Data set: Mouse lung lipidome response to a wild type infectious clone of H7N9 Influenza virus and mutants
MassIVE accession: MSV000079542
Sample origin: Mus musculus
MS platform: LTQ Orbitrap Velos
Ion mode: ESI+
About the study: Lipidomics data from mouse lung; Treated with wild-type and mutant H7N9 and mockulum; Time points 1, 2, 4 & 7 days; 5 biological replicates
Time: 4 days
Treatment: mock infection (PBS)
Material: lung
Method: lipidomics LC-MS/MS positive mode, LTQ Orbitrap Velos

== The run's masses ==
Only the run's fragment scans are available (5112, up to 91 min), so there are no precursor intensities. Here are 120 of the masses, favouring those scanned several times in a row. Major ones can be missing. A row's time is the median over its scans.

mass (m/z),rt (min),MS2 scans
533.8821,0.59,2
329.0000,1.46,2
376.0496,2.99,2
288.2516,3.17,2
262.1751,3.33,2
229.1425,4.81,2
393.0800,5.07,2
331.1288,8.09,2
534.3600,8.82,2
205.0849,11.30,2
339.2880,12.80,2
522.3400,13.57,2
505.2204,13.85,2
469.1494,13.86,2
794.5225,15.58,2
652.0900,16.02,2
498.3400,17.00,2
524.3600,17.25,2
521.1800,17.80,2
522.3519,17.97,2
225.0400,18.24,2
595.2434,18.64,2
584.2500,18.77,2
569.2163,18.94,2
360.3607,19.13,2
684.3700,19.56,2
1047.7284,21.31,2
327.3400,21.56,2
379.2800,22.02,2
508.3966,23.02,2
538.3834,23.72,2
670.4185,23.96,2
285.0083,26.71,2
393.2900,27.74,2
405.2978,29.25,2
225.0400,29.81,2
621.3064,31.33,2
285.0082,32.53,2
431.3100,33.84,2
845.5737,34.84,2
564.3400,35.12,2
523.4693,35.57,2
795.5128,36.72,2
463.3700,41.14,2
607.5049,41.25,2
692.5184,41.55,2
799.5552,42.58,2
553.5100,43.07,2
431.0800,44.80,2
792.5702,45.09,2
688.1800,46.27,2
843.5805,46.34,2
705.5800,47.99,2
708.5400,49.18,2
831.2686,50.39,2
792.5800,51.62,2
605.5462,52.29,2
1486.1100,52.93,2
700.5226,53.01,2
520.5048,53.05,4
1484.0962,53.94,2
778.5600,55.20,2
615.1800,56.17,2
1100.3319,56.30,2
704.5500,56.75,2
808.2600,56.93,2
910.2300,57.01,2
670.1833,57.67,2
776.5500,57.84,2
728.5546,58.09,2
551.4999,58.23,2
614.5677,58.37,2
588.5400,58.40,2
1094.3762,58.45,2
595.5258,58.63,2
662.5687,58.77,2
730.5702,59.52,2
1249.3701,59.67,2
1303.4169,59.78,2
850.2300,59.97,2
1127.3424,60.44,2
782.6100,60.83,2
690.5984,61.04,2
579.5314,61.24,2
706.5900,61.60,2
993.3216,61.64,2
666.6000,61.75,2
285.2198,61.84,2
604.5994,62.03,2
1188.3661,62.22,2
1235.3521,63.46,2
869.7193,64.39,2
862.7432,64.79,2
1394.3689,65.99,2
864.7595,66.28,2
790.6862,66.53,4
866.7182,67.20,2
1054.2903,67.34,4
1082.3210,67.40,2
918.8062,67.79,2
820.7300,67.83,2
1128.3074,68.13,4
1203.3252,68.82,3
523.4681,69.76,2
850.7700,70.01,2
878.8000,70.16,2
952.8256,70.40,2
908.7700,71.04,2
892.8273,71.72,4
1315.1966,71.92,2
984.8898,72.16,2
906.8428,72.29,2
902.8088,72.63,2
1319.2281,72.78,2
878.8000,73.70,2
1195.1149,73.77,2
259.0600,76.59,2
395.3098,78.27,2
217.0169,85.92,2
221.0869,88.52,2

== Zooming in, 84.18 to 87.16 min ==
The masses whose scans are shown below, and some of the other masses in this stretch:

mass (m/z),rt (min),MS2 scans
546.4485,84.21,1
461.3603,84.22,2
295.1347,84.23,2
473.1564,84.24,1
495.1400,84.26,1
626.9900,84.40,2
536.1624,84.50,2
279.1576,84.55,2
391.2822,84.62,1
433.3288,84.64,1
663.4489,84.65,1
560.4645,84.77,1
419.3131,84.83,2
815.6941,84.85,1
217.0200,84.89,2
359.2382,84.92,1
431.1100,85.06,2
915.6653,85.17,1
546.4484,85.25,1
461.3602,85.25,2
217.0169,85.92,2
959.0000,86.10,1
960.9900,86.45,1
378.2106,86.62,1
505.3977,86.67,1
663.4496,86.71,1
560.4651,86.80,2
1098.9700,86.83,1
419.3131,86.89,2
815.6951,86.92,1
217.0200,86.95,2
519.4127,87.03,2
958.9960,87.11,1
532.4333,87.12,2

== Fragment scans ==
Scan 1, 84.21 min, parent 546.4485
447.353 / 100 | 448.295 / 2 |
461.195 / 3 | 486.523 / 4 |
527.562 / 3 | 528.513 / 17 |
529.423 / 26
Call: Tentative composition C34H60NO4+. A better scan would help confirm this.

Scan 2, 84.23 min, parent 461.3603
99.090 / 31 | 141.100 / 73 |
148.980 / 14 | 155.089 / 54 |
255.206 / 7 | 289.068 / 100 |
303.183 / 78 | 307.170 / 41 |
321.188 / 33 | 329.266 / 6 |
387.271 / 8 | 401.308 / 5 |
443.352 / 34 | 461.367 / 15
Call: The ion is C29H49O4+. A better scan would help confirm this. Much of the strong signal is not assigned to this ion.

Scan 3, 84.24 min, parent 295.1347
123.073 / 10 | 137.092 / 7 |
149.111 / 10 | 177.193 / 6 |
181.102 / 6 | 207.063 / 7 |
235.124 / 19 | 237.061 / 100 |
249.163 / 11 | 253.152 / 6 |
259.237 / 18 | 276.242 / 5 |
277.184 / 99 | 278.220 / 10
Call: Likely siloxane background ion. A better scan would help confirm this. Estimated probability 0.93.

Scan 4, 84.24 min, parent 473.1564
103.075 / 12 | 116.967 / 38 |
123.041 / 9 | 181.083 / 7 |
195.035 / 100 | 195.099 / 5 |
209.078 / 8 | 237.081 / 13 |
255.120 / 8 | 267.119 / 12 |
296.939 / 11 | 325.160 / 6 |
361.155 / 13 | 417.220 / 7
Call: Fragments with one fitting formula: 103.075 C5H11O2+. No confident formula. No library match.

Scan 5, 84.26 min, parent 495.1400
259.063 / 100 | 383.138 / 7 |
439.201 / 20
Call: Ranked ion formulas (unconfirmed): C22H27N2O9S+ 0.09. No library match.

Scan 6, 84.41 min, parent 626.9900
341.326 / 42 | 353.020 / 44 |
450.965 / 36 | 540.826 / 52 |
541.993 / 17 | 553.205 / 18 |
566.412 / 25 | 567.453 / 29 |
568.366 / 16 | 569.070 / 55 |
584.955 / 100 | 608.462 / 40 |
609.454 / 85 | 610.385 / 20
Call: Likely inorganic or metal-containing ion. A better scan would help confirm this. Estimated probability 0.78.

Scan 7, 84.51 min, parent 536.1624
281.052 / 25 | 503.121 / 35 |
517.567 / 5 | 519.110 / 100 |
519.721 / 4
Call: Likely siloxane background ion. A better scan would help confirm this. Estimated probability 0.93.

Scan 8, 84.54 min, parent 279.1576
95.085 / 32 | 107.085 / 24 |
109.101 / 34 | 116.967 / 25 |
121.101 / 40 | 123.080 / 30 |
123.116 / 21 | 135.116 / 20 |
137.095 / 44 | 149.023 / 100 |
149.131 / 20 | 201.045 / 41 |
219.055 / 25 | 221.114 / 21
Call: C16H23O4+; most likely C16H22O4 as [M+H]+. No structure assigned. Estimated probability 0.84.
Possible structures for C16H22O4 [M+H]+ (probability): 0.20 Dibutyl phthalate, CCCCOC(=O)c1ccccc1C(=O)OCCCC; 0.04 Diisobutyl phthalate, CC(C)COC(=O)c1ccccc1C(=O)OCC(C)C; 0.76 something else
Assigned peaks: 95.085: C7H11+; 107.085: C8H11+; 109.101: C8H13+; 121.101: C9H13+; 123.080: C8H11O+; 123.116: C9H15+; 135.116: C10H15+; 137.095: C9H13O+; 149.023: C8H5O3+; 149.131: C11H17+

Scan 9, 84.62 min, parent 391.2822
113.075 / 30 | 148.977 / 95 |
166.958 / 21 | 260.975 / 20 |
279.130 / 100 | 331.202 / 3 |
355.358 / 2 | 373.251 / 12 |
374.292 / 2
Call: Tentative composition C24H39O4+. A better scan would help confirm this. Much of the strong signal is not assigned to this ion.

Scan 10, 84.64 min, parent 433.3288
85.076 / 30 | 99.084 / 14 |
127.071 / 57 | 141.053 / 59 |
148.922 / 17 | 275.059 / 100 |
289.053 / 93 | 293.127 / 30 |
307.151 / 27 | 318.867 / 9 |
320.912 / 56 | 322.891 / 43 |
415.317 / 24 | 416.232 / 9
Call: Tentative composition C27H45O4+. Much of the strong signal is not assigned to this ion.

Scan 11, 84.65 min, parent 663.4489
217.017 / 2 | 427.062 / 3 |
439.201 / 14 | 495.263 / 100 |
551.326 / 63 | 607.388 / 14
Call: Likely Tris(2,4-di-tert-butylphenyl)phosphate, CC(C)(C)c1ccc(OP(=O)(Oc2ccc(C(C)(C)C)cc2C(C)(C)C)Oc2ccc(C(C)(C)C)cc2C(C)(C)C)c(C(C)(C)C)c1 (C42H63O4P, [M+H]+). Estimated probability 0.80.
Possible structures for C42H63O4P [M+H]+ (probability): 0.80 Tris(2,4-di-tert-butylphenyl)phosphate, CC(C)(C)c1ccc(OP(=O)(Oc2ccc(C(C)(C)C)cc2C(C)(C)C)Oc2ccc(C(C)(C)C)cc2C(C)(C)C)c(C(C)(C)C)c1; 0.04 tris(3,5-ditert-butylphenyl) phosphate, CC(C)(C)c1cc(OP(=O)(Oc2cc(C(C)(C)C)cc(C(C)(C)C)c2)Oc2cc(C(C)(C)C)cc(C(C)(C)C)c2)cc(C(C)(C)C)c1; 0.16 something else
Assigned peaks: 439.201: C26H32O4P+; 495.263: C30H40O4P+; 551.326: C34H48O4P+; 607.388: C38H56O4P+

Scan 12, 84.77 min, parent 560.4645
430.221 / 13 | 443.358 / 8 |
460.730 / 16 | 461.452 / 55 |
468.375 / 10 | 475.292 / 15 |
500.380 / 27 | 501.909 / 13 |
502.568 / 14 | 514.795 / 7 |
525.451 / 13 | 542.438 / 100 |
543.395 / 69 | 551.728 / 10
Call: Tentative composition C35H62NO4+. A better scan would help confirm this.

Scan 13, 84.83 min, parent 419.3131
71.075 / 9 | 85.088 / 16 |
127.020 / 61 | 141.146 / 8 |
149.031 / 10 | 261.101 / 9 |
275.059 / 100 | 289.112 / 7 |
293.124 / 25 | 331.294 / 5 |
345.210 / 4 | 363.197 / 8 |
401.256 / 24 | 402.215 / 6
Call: The ion is C26H43O4+. A better scan would help confirm this. Much of the strong signal is not assigned to this ion.

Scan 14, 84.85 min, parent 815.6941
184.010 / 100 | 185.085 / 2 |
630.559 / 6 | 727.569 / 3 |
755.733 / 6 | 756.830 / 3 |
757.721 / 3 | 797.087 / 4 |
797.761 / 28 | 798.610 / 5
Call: Tentative composition C47H96N2O6P+.

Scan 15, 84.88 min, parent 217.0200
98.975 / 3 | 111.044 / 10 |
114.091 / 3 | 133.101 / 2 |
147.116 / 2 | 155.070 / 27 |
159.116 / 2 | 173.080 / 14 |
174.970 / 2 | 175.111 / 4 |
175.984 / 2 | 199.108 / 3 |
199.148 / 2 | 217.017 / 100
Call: No confident formula. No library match.

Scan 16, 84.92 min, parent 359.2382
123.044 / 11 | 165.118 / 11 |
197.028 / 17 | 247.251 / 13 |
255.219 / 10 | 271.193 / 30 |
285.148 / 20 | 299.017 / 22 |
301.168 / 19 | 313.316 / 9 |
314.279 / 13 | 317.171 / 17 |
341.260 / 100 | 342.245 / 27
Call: Fragments with one fitting formula: 123.044 C7H7O2+. No confident formula. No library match.

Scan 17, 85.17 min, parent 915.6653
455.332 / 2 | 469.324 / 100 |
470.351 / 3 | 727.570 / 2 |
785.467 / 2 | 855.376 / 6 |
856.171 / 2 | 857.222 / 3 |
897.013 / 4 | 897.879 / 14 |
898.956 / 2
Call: Tentative composition C56H92NaO8+. A better scan would help confirm this.

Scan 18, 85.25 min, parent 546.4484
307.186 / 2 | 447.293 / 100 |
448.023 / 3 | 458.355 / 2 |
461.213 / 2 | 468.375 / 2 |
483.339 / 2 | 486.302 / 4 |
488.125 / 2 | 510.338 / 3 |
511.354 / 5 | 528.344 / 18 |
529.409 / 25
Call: Tentative composition C34H60NO4+. A better scan would help confirm this. Much of the strong signal is not assigned to this ion.

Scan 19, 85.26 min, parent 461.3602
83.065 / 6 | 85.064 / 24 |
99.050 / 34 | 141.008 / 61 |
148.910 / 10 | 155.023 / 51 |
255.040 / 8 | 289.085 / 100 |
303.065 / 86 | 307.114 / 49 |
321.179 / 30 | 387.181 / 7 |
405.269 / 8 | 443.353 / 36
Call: The ion is C29H49O4+. A better scan would help confirm this. Much of the strong signal is not assigned to this ion.

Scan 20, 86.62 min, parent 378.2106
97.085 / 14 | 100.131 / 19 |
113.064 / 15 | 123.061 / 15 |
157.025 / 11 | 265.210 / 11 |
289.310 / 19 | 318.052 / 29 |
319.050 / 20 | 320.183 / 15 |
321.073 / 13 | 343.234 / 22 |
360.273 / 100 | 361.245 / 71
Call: No confident formula. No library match.

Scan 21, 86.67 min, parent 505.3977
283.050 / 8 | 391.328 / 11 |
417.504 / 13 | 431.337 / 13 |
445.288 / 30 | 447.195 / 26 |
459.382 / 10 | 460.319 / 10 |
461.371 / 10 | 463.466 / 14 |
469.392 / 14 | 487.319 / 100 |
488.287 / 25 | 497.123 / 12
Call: Tentative composition C30H53N2O4+. A better scan would help confirm this. Much of the strong signal is not assigned to this ion.

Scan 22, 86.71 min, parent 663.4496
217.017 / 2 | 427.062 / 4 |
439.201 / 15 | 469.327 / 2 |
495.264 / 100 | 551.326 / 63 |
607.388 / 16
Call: Likely Tris(2,4-di-tert-butylphenyl)phosphate, CC(C)(C)c1ccc(OP(=O)(Oc2ccc(C(C)(C)C)cc2C(C)(C)C)Oc2ccc(C(C)(C)C)cc2C(C)(C)C)c(C(C)(C)C)c1 (C42H63O4P, [M+H]+). Estimated probability 0.80.
Possible structures for C42H63O4P [M+H]+ (probability): 0.80 Tris(2,4-di-tert-butylphenyl)phosphate, CC(C)(C)c1ccc(OP(=O)(Oc2ccc(C(C)(C)C)cc2C(C)(C)C)Oc2ccc(C(C)(C)C)cc2C(C)(C)C)c(C(C)(C)C)c1; 0.04 tris(3,5-ditert-butylphenyl) phosphate, CC(C)(C)c1cc(OP(=O)(Oc2cc(C(C)(C)C)cc(C(C)(C)C)c2)Oc2cc(C(C)(C)C)cc(C(C)(C)C)c2)cc(C(C)(C)C)c1; 0.16 something else
Assigned peaks: 439.201: C26H32O4P+; 495.264: C30H40O4P+; 551.326: C34H48O4P+; 607.388: C38H56O4P+

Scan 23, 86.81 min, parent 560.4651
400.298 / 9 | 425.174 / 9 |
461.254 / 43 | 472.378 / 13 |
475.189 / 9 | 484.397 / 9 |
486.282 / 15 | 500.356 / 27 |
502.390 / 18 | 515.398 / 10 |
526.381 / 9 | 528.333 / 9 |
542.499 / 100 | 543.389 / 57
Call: Tentative composition C35H62NO4+. A better scan would help confirm this. Much of the strong signal is not assigned to this ion.

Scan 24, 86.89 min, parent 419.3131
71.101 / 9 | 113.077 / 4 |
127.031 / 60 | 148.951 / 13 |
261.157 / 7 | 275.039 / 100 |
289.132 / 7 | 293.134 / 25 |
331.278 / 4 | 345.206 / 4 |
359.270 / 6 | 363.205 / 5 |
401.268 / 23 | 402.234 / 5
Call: Tentative composition C26H43O4+. A better scan would help confirm this. Much of the strong signal is not assigned to this ion.

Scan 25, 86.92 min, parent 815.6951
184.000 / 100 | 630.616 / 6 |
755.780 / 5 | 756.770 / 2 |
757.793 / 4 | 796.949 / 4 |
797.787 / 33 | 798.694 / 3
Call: Likely the lipid SM 42:1;O2 (C47H95N2O6P, [M+H]+). A better scan would help confirm this. Estimated probability 0.73.
Assigned peaks: 184.000: C3H7NO6P+; 630.616: C42H80NO2+

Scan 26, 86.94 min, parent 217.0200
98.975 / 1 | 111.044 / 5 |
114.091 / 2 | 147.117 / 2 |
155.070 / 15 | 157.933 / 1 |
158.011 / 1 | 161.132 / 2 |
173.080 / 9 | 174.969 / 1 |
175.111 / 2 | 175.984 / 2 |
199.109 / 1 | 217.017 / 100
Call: No confident formula. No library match.

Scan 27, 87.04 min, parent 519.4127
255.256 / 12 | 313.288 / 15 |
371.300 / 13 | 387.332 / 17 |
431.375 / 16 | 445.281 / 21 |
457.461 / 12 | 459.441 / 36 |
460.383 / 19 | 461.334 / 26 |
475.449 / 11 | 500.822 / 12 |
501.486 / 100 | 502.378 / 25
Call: Tentative composition C31H55N2O4+. A better scan would help confirm this.

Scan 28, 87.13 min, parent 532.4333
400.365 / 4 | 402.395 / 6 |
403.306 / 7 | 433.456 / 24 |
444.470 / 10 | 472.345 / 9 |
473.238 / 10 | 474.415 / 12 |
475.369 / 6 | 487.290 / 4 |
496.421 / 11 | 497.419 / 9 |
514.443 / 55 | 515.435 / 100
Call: Tentative composition C33H58NO4+.

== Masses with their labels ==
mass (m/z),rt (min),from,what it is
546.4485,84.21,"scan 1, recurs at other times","tentatively C34H60NO4+ (perhaps background, or a peak's tail)"
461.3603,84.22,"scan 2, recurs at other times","probably C29H49O4+ (the spectrum may be mixed) (perhaps background, or a peak's tail)"
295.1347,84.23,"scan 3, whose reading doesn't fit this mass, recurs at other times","unknown (perhaps background, or a peak's tail)"
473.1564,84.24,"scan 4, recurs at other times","unknown (perhaps background, or a peak's tail)"
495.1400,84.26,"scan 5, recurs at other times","unknown (perhaps background, or a peak's tail)"
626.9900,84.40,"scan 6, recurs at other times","probably an inorganic or metal-containing ion (perhaps background, or a peak's tail)"
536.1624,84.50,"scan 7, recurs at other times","probably a siloxane background ion (perhaps background, or a peak's tail)"
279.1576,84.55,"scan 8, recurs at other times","probably C16H22O4 [M+H]+ (perhaps background, or a peak's tail)"
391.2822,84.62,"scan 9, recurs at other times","tentatively C24H39O4+ (the spectrum may be mixed) (perhaps background, or a peak's tail)"
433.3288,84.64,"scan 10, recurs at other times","tentatively C27H45O4+ (the spectrum may be mixed) (perhaps background, or a peak's tail)"
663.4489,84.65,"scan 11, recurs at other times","likely Tris(2,4-di-tert-butylphenyl)phosphate, C42H63O4P [M+H]+, usually a lab contaminant (perhaps background, or a peak's tail)"
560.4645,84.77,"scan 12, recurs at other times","tentatively C35H62NO4+ (perhaps background, or a peak's tail)"
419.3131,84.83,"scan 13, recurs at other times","probably C26H43O4+ (the spectrum may be mixed) (perhaps background, or a peak's tail)"
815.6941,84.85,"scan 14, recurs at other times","tentatively C47H96N2O6P+ (perhaps background, or a peak's tail)"
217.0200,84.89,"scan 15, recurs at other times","unknown (perhaps background, or a peak's tail)"
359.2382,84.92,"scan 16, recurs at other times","unknown (perhaps background, or a peak's tail)"
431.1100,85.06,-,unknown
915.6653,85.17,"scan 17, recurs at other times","tentatively C56H92NaO8+ (perhaps background, or a peak's tail)"
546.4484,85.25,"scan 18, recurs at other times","tentatively C34H60NO4+ (the spectrum may be mixed) (perhaps background, or a peak's tail)"
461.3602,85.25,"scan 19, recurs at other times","probably C29H49O4+ (the spectrum may be mixed) (perhaps background, or a peak's tail)"
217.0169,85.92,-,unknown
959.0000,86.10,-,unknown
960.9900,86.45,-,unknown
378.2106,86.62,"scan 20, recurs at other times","unknown (perhaps background, or a peak's tail)"
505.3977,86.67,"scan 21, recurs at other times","tentatively C30H53N2O4+ (the spectrum may be mixed) (perhaps background, or a peak's tail)"
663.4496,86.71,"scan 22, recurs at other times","likely Tris(2,4-di-tert-butylphenyl)phosphate, C42H63O4P [M+H]+, usually a lab contaminant (perhaps background, or a peak's tail)"
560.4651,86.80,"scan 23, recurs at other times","tentatively C35H62NO4+ (the spectrum may be mixed) (perhaps background, or a peak's tail)"
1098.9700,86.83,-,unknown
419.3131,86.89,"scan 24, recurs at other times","tentatively C26H43O4+ (the spectrum may be mixed) (perhaps background, or a peak's tail)"
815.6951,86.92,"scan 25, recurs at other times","likely SM 42:1;O2, C47H95N2O6P [M+H]+ (perhaps background, or a peak's tail)"
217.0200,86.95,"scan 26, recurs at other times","unknown (perhaps background, or a peak's tail)"
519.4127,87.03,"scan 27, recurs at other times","tentatively C31H55N2O4+ (perhaps background, or a peak's tail)"
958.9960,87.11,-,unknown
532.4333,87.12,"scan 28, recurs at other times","tentatively C33H58NO4+ (perhaps background, or a peak's tail)"